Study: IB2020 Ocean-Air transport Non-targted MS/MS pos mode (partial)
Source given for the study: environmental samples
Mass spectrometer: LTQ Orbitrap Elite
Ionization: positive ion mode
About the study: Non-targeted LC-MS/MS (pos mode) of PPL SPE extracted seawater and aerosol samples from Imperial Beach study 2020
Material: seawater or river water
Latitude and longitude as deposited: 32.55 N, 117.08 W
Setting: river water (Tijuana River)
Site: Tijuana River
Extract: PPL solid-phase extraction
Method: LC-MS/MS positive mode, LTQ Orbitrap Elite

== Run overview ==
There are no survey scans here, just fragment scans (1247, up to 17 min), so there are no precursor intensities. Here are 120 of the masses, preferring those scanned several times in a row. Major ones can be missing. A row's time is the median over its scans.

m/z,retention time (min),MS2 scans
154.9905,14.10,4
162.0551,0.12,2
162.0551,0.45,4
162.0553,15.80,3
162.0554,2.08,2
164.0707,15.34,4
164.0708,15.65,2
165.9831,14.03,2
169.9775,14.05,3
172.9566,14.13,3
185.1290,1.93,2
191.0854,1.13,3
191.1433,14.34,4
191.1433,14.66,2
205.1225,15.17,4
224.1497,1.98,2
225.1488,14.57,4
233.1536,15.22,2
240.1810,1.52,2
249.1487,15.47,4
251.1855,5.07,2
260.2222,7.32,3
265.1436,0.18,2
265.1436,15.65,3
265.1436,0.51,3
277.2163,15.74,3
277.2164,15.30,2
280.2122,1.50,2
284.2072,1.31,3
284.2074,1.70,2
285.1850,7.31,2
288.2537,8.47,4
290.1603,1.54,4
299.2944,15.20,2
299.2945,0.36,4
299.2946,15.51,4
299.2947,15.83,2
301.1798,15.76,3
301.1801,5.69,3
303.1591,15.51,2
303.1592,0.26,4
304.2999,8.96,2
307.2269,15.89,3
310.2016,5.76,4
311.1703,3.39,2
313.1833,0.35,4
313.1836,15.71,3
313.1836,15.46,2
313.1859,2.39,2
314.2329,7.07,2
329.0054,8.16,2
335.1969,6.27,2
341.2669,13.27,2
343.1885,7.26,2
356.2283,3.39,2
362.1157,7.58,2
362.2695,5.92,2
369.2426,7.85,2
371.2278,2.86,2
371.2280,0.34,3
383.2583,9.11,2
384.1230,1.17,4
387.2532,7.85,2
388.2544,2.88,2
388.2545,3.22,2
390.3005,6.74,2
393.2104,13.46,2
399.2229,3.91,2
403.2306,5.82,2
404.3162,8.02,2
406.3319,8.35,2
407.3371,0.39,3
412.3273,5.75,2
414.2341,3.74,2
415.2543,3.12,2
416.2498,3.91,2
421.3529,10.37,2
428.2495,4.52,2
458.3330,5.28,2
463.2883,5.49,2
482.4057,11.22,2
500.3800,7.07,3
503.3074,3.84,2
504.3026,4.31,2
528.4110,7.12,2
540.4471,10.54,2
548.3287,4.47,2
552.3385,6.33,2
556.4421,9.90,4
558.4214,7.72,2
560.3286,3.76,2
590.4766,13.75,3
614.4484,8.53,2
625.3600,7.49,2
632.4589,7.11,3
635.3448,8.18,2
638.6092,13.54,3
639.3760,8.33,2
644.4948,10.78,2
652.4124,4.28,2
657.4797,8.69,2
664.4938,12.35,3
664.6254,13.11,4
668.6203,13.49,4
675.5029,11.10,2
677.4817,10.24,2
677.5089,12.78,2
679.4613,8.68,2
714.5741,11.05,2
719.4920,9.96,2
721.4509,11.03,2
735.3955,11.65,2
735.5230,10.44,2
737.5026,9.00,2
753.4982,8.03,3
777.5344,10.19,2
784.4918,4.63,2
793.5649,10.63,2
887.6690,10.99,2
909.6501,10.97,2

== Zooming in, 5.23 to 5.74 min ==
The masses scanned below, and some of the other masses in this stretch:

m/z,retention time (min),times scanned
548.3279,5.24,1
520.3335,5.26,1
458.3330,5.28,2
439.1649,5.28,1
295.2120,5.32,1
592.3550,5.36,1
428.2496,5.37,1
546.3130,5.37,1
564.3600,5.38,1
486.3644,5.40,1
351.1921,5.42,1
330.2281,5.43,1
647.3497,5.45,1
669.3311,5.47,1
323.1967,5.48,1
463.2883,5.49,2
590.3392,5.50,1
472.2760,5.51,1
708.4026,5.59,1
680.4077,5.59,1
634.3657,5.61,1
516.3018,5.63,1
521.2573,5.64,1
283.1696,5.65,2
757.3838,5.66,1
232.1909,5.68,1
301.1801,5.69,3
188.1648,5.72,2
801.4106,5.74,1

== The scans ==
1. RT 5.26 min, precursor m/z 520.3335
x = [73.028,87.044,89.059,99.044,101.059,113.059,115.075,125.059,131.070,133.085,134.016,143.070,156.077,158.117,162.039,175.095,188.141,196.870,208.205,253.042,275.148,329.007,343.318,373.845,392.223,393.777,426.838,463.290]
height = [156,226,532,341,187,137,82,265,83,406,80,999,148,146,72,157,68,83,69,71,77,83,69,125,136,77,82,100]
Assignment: Ion C22H50NO12+, likely [M+NH4]+ of C22H46O12; structure open.
Annotated peaks:
  m/z 73.028 C3H5O2+
  m/z 87.044 C4H7O2+
  m/z 89.059 C4H9O2+
  m/z 99.044 C5H7O2+
  m/z 101.059 C5H9O2+
  m/z 113.059 C6H9O2+
  m/z 115.075 C6H11O2+
  m/z 125.059 C7H9O2+
  m/z 131.070 C6H11O3+
  m/z 133.085 C6H13O3+
  m/z 143.070 C7H11O3+
  m/z 158.117 C8H16NO2+
  m/z 162.039 C5H8NO5+
  m/z 175.095 C8H15O4+
  m/z 208.205 C14H26N+
  m/z 275.148 C13H23O6+
Ranked candidates for C22H46O12 [M+NH4]+:
  undecaethylene glycol, OCCOCCOCCOCCOCCOCCOCCOCCOCCOCCOCCO: 10%
  not listed: 90%

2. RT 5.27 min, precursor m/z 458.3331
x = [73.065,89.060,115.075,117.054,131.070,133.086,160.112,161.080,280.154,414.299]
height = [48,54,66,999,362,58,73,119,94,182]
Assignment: Best ion formula, uncertain: C21H48NO9+. Another ion of the same compound would help confirm this.
Annotated peaks:
  m/z 73.065 C4H9O+
  m/z 89.060 C4H9O2+
  m/z 115.075 C6H11O2+
  m/z 117.054 C5H9O3+
  m/z 131.070 C6H11O3+
  m/z 133.086 C6H13O3+
  m/z 160.112 C11H14N+
  m/z 161.080 C7H13O4+

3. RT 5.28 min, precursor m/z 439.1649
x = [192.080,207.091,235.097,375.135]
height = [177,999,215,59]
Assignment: [M+H]+ of C22H23ClN6O2; a weak lead is CC(O)CCc1nc(Cl)c(CO)n1Cc1ccc(-c2ccccc2-c2nn[nH]n2)cc1 or something close to it.
Annotated peaks:
  m/z 192.080 C14H10N+
  m/z 207.091 C14H11N2+
  m/z 235.097 C14H11N4+
Ranked candidates for C22H23ClN6O2 [M+H]+:
  CC(O)CCc1nc(Cl)c(CO)n1Cc1ccc(-c2ccccc2-c2nn[nH]n2)cc1: 41%
  CCCC(O)c1nc(Cl)c(CO)n1Cc1ccc(-c2ccccc2-c2nn[nH]n2)cc1: 6%
  not listed: 53%

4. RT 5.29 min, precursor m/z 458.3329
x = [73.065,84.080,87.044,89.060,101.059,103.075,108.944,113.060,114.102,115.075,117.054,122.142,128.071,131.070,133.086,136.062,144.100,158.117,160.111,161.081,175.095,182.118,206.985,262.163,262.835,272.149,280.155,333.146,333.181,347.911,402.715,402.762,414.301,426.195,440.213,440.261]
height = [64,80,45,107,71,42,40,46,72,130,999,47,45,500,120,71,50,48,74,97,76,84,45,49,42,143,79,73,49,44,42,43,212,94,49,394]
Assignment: Best ion formula, uncertain: C21H48NO9+. Another ion of the same compound would help confirm this.
Annotated peaks:
  m/z 73.065 C4H9O+
  m/z 87.044 C4H7O2+
  m/z 89.060 C4H9O2+
  m/z 101.059 C5H9O2+
  m/z 103.075 C5H11O2+
  m/z 113.060 C6H9O2+
  m/z 115.075 C6H11O2+
  m/z 117.054 C5H9O3+
  m/z 131.070 C6H11O3+
  m/z 133.086 C6H13O3+
  m/z 158.117 C8H16NO2+
  m/z 160.111 C11H14N+
  m/z 161.081 C7H13O4+
  m/z 175.095 C8H15O4+
  m/z 182.118 C10H16NO2+

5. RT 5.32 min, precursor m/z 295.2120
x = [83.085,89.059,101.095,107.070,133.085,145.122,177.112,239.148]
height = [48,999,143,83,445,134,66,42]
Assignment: [M+H]+ of C14H30O6; best candidate, uncertain: 2-[2-[2-[2-(2-butoxyethoxy)ethoxy]ethoxy]ethoxy]ethanol, CCCCOCCOCCOCCOCCOCCO. Class: Organooxygen compounds.
Annotated peaks:
  m/z 83.085 C6H11+
  m/z 89.059 C4H9O2+
  m/z 101.095 C6H13O+
  m/z 107.070 C4H11O3+
  m/z 133.085 C6H13O3+
  m/z 145.122 C8H17O2+
  m/z 177.112 C8H17O4+
  m/z 239.148 C10H23O6+ (C4H8 lost)
Ranked candidates for C14H30O6 [M+H]+:
  2-[2-[2-[2-(2-butoxyethoxy)ethoxy]ethoxy]ethoxy]ethanol, CCCCOCCOCCOCCOCCOCCO: 70%
  not listed: 30%

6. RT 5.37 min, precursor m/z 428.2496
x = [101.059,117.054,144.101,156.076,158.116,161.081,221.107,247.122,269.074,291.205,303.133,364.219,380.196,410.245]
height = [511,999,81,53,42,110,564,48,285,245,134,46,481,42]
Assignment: By mass alone: 161.081 C7H13O4+, 156.076 C6H10N3O2+, 117.054 C5H9O3+, 101.059 C5H9O2+.

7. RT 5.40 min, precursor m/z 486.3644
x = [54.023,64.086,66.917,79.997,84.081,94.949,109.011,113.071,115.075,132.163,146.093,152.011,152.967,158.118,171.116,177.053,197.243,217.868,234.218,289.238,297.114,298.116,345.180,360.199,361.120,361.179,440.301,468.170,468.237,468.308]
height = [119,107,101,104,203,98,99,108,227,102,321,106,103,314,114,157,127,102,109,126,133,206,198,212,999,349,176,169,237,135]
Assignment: By mass alone: 115.075 C6H11O2+, 84.081 C5H10N+. Commonly read as 84.081 (lysine or pipecolate immonium), though other structures fit.

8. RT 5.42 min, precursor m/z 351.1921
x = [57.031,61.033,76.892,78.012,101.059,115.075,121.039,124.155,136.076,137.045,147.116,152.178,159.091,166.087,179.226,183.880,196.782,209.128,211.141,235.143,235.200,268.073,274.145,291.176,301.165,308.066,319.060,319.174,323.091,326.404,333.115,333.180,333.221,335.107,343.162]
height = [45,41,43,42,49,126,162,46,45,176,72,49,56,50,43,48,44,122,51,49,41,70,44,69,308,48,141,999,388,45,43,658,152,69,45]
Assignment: Losses from the precursor: H2O to 333.180. By mass alone: 147.116 C11H15+, 137.045 C5H5N4O+, 115.075 C6H11O2+.

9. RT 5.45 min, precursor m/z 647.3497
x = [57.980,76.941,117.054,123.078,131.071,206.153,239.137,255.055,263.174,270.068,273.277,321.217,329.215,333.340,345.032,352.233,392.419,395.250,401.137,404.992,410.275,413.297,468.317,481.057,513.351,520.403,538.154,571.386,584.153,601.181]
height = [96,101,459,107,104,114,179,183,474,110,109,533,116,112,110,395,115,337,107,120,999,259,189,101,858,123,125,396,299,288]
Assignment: Best ion formula, uncertain: C28H55O16+. This scan alone may not settle the call.

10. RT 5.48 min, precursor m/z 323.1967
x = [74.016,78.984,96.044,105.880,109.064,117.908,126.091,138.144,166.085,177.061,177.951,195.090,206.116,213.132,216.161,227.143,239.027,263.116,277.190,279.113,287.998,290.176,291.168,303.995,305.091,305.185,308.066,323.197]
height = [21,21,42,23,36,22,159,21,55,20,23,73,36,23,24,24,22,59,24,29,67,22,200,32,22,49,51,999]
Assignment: Ion C17H27N2O4+, likely [M+H]+ of C17H26N2O4; structure open.

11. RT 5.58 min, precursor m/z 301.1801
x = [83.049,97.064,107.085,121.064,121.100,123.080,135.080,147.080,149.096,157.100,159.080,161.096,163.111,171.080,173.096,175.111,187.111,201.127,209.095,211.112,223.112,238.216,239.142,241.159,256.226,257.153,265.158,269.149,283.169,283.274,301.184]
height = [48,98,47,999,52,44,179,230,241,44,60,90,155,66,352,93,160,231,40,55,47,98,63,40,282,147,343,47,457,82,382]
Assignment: Ion C19H25O3+, likely [M+H]+ of C19H24O3; structure open. Class: Steroids and steroid derivatives.
Annotated peaks:
  m/z 83.049 C5H7O+
  m/z 97.064 C6H9O+
  m/z 107.085 C8H11+
  m/z 121.064 C8H9O+
  m/z 121.100 C9H13+
  m/z 123.080 C8H11O+
  m/z 135.080 C9H11O+
  m/z 147.080 C10H11O+
  m/z 149.096 C10H13O+
  m/z 157.100 C12H13+
  m/z 159.080 C11H11O+
  m/z 161.096 C11H13O+
  m/z 163.111 C11H15O+
  m/z 171.080 C12H11O+
  m/z 173.096 C12H13O+
  m/z 175.111 C12H15O+
  m/z 187.111 C13H15O+
  m/z 201.127 C14H17O+
  m/z 211.112 C15H15O+ (C4H10O2 lost)
  m/z 239.142 C17H19O+ (C2H6O2 lost)
  m/z 241.159 C17H21O+ (C2H4O2 lost)
  m/z 257.153 C17H21O2+ (C2H4O lost)
  m/z 265.158 C19H21O+ (2 H2O lost)
  m/z 283.169 C19H23O2+ (H2O lost)
Ranked candidates for C19H24O3 [M+H]+:
  CC12C=CC(=O)C=C1CCC1C2C(O)CC2(C)C(=O)CCC12: 14%
  CC12C=CC(=O)CC1=CC(O)C1C2CCC2(C)C(=O)CCC12: 4%
  CC12C=CC(=O)C=C1CCC1C2CC(O)C2(C)C(=O)CCC12: 3%
  14-Hydroxyandrosta-1,4-diene-3,17-dione, CC12C=CC(=O)C=C1CCC1C2CCC2(C)C(=O)CCC12O: 3%
  not listed: 76%

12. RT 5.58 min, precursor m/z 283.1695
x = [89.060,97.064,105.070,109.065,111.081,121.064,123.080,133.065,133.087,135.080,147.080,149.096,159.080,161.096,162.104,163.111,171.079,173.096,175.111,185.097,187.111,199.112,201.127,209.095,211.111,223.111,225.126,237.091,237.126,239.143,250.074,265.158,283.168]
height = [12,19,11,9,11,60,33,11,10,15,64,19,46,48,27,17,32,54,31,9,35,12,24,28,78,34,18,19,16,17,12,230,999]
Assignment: Elutes with scan 11, and the two masses fit one molecule, C19H24O3, as [M+H]+ there and [M+H-H2O]+ here. So this ion is probably C19H23O2+.
Annotated peaks:
  m/z 97.064 C6H9O+
  m/z 105.070 C8H9+
  m/z 109.065 C7H9O+
  m/z 111.081 C7H11O+
  m/z 121.064 C8H9O+
  m/z 123.080 C8H11O+
  m/z 133.065 C9H9O+
  m/z 135.080 C9H11O+
  m/z 147.080 C10H11O+
  m/z 149.096 C10H13O+
  m/z 159.080 C11H11O+
  m/z 161.096 C11H13O+
  m/z 162.104 C11H14O+•
  m/z 163.111 C11H15O+
  m/z 171.079 C12H11O+
  m/z 173.096 C12H13O+
  m/z 175.111 C12H15O+
  m/z 187.111 C13H15O+ (C6H8O lost)
  m/z 201.127 C14H17O+ (C5H6O lost)
  m/z 209.095 C15H13O+ (C4H10O lost)
  m/z 211.111 C15H15O+ (C4H8O lost)
  m/z 223.111 C16H15O+ (C3H8O lost)
  m/z 225.126 C16H17O+ (C3H6O lost)
  m/z 237.126 C17H17O+ (C2H6O lost)
  m/z 239.143 C17H19O+ (C2H4O lost)
  m/z 265.158 C19H21O+ (H2O lost)
  m/z 283.168 C19H23O2+ (precursor)

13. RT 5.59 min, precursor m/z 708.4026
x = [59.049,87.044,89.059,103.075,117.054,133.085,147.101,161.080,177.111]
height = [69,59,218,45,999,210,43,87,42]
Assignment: [M+NH4]+ of C30H58O17; a weak lead is COC(=O)COCCOCCOCCOCCOCCOCCOCCOCCOCCOCCOCCOCCOCC(=O)OC or something close to it.
Annotated peaks:
  m/z 59.049 C3H7O+
  m/z 87.044 C4H7O2+
  m/z 89.059 C4H9O2+
  m/z 103.075 C5H11O2+
  m/z 117.054 C5H9O3+
  m/z 133.085 C6H13O3+
  m/z 147.101 C7H15O3+
  m/z 161.080 C7H13O4+
  m/z 177.111 C8H17O4+
Ranked candidates for C30H58O17 [M+NH4]+:
  COC(=O)COCCOCCOCCOCCOCCOCCOCCOCCOCCOCCOCCOCCOCC(=O)OC: 41%
  O=C(O)CCOCCOCCOCCOCCOCCOCCOCCOCCOCCOCCOCCOCCOCCC(=O)O: 30%
  not listed: 29%

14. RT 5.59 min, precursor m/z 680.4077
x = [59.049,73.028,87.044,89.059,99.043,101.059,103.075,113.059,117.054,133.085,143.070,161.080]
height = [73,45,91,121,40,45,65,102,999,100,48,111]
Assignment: [M+NH4]+ of C29H58O16; best candidate, uncertain: COC(=O)COCCOCCOCCOCCOCCOCCOCCOCCOCCOCCOCCOCCOCCO. Class: Carboxylic acids and derivatives.
Annotated peaks:
  m/z 59.049 C3H7O+
  m/z 73.028 C3H5O2+
  m/z 87.044 C4H7O2+
  m/z 89.059 C4H9O2+
  m/z 99.043 C5H7O2+
  m/z 101.059 C5H9O2+
  m/z 103.075 C5H11O2+
  m/z 113.059 C6H9O2+
  m/z 117.054 C5H9O3+
  m/z 133.085 C6H13O3+
  m/z 143.070 C7H11O3+
  m/z 161.080 C7H13O4+
Ranked candidates for C29H58O16 [M+NH4]+:
  COC(=O)COCCOCCOCCOCCOCCOCCOCCOCCOCCOCCOCCOCCOCCO: 64%
  O=C(O)CCOCCOCCOCCOCCOCCOCCOCCOCCOCCOCCOCCOCCOCCO: 3%
  not listed: 33%

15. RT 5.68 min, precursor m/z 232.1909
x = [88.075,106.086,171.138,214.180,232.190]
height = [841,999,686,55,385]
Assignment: Likely N,N-bis(2-hydroxyethyl)octanamide, CCCCCCCC(=O)N(CCO)CCO (C12H25NO3, [M+H]+). Class: Fatty Acyls.
Annotated peaks:
  m/z 88.075 C4H10NO+
  m/z 106.086 C4H12NO2+ (*N(CCO)CCO)
  m/z 171.138 C10H19O2+ (C2H7NO lost)
  m/z 214.180 C12H24NO2+ (H2O lost)
  m/z 232.190 C12H26NO3+ (precursor)
Ranked candidates for C12H25NO3 [M+H]+:
  N,N-bis(2-hydroxyethyl)octanamide, CCCCCCCC(=O)N(CCO)CCO: 78%
  not listed: 22%

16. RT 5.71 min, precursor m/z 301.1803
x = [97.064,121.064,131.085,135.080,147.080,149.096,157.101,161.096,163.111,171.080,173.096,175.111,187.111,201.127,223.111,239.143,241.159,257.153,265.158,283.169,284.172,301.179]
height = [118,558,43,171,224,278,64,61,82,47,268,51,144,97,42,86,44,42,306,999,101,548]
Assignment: Ion C19H25O3+, likely [M+H]+ of C19H24O3; structure open. Class: Steroids and steroid derivatives.
Annotated peaks:
  m/z 97.064 C6H9O+
  m/z 121.064 C8H9O+
  m/z 131.085 C10H11+
  m/z 135.080 C9H11O+
  m/z 147.080 C10H11O+
  m/z 149.096 C10H13O+
  m/z 157.101 C12H13+
  m/z 161.096 C11H13O+
  m/z 163.111 C11H15O+
  m/z 171.080 C12H11O+
  m/z 173.096 C12H13O+
  m/z 175.111 C12H15O+
  m/z 187.111 C13H15O+
  m/z 201.127 C14H17O+
  m/z 223.111 C16H15O+
  m/z 239.143 C17H19O+ (C2H6O2 lost)
  m/z 241.159 C17H21O+ (C2H4O2 lost)
  m/z 257.153 C17H21O2+ (C2H4O lost)
  m/z 265.158 C19H21O+ (2 H2O lost)
  m/z 283.169 C19H23O2+ (H2O lost)
  m/z 301.179 C19H25O3+ (precursor)
Ranked candidates for C19H24O3 [M+H]+:
  CC12C=CC(=O)C=C1CCC1C2C(O)CC2(C)C(=O)CCC12: 15%
  CC12C=CC(=O)CC1=CC(O)C1C2CCC2(C)C(=O)CCC12: 4%
  CC12C=CC(=O)C=C1CCC1C2CC(O)C2(C)C(=O)CCC12: 3%
  14-Hydroxyandrosta-1,4-diene-3,17-dione, CC12C=CC(=O)C=C1CCC1C2CCC2(C)C(=O)CCC12O: 3%
  not listed: 75%

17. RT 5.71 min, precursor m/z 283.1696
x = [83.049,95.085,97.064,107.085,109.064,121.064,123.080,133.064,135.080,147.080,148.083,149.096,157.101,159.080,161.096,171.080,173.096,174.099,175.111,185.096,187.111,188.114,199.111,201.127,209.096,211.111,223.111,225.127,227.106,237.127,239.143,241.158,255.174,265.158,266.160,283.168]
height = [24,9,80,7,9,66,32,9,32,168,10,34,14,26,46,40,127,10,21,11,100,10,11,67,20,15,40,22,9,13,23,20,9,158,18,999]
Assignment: Appears at about the same time as scan 11, and together they fit one molecule, C19H24O3, as [M+H]+ there and [M+H-H2O]+ here. The ion is then C19H23O2+.
Annotated peaks:
  m/z 83.049 C5H7O+
  m/z 95.085 C7H11+
  m/z 97.064 C6H9O+
  m/z 107.085 C8H11+
  m/z 109.064 C7H9O+
  m/z 121.064 C8H9O+
  m/z 123.080 C8H11O+
  m/z 133.064 C9H9O+
  m/z 135.080 C9H11O+
  m/z 147.080 C10H11O+
  m/z 149.096 C10H13O+
  m/z 157.101 C12H13+
  m/z 159.080 C11H11O+
  m/z 161.096 C11H13O+
  m/z 171.080 C12H11O+
  m/z 173.096 C12H13O+
  m/z 175.111 C12H15O+
  m/z 185.096 C13H13O+ (C6H10O lost)
  m/z 187.111 C13H15O+ (C6H8O lost)
  m/z 199.111 C14H15O+ (C5H8O lost)
  m/z 201.127 C14H17O+ (C5H6O lost)
  m/z 209.096 C15H13O+ (C4H10O lost)
  m/z 211.111 C15H15O+ (C4H8O lost)
  m/z 223.111 C16H15O+ (C3H8O lost)
  m/z 225.127 C16H17O+ (C3H6O lost)
  m/z 227.106 C15H15O2+ (C4H8 lost)
  m/z 237.127 C17H17O+ (C2H6O lost)
  m/z 239.143 C17H19O+ (C2H4O lost)
  m/z 241.158 C17H21O+ (C2H2O lost)
  m/z 255.174 C18H23O+ (CO lost)
  m/z 265.158 C19H21O+ (H2O lost)
  m/z 283.168 C19H23O2+ (precursor)

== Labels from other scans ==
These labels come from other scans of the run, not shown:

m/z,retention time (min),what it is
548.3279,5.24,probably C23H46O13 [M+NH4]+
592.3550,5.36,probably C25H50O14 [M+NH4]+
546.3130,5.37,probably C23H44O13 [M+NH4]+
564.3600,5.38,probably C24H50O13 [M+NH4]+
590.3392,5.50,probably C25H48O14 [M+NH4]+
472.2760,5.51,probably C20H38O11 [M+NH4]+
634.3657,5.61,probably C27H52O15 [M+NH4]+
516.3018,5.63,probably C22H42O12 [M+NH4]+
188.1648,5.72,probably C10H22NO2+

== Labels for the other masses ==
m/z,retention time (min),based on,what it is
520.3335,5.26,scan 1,probably C22H46O12 [M+NH4]+
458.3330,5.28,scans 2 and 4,tentatively C21H48NO9+
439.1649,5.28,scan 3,"tentatively CC(O)CCc1nc(Cl)c(CO)n1Cc1ccc(-c2ccccc2-c2nn[nH]n2)cc1 or an isomer, C22H23ClN6O2 [M+H]+"
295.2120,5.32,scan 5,"tentatively 2-[2-[2-[2-(2-butoxyethoxy)ethoxy]ethoxy]ethoxy]ethanol, C14H30O6 [M+H]+, usually a lab contaminant"
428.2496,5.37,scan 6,no label
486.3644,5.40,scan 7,no label
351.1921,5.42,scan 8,no label
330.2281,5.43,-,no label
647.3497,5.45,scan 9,tentatively C28H55O16+
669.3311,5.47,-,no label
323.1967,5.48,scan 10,probably C17H26N2O4 [M+H]+
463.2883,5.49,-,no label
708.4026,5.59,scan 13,"tentatively COC(=O)COCCOCCOCCOCCOCCOCCOCCOCCOCCOCCOCCOCCOCC(=O)OC or an isomer, C30H58O17 [M+NH4]+, usually a lab contaminant"
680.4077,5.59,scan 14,"tentatively COC(=O)COCCOCCOCCOCCOCCOCCOCCOCCOCCOCCOCCOCCOCCO, C29H58O16 [M+NH4]+, usually a lab contaminant"
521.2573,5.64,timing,probably [M+Na]+ of the molecule that gives 516.3018 (C22H42O12)
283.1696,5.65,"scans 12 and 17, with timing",probably [M+H-H2O]+ of the molecule that gives 301.1801 (C19H24O3)
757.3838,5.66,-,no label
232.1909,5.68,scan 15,"likely N,N-bis(2-hydroxyethyl)octanamide, C12H25NO3 [M+H]+, usually a lab contaminant"
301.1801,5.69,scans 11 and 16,probably C19H24O3 [M+H]+
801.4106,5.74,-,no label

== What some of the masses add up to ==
- At 5.63 min, 2 masses probably come from one molecule, C22H42O12: 516.3018 [M+NH4]+ and 521.2573 [M+Na]+.
- At 5.69 min, 2 masses probably come from one molecule, C19H24O3: 301.1801 [M+H]+ and 283.1696 [M+H-H2O]+.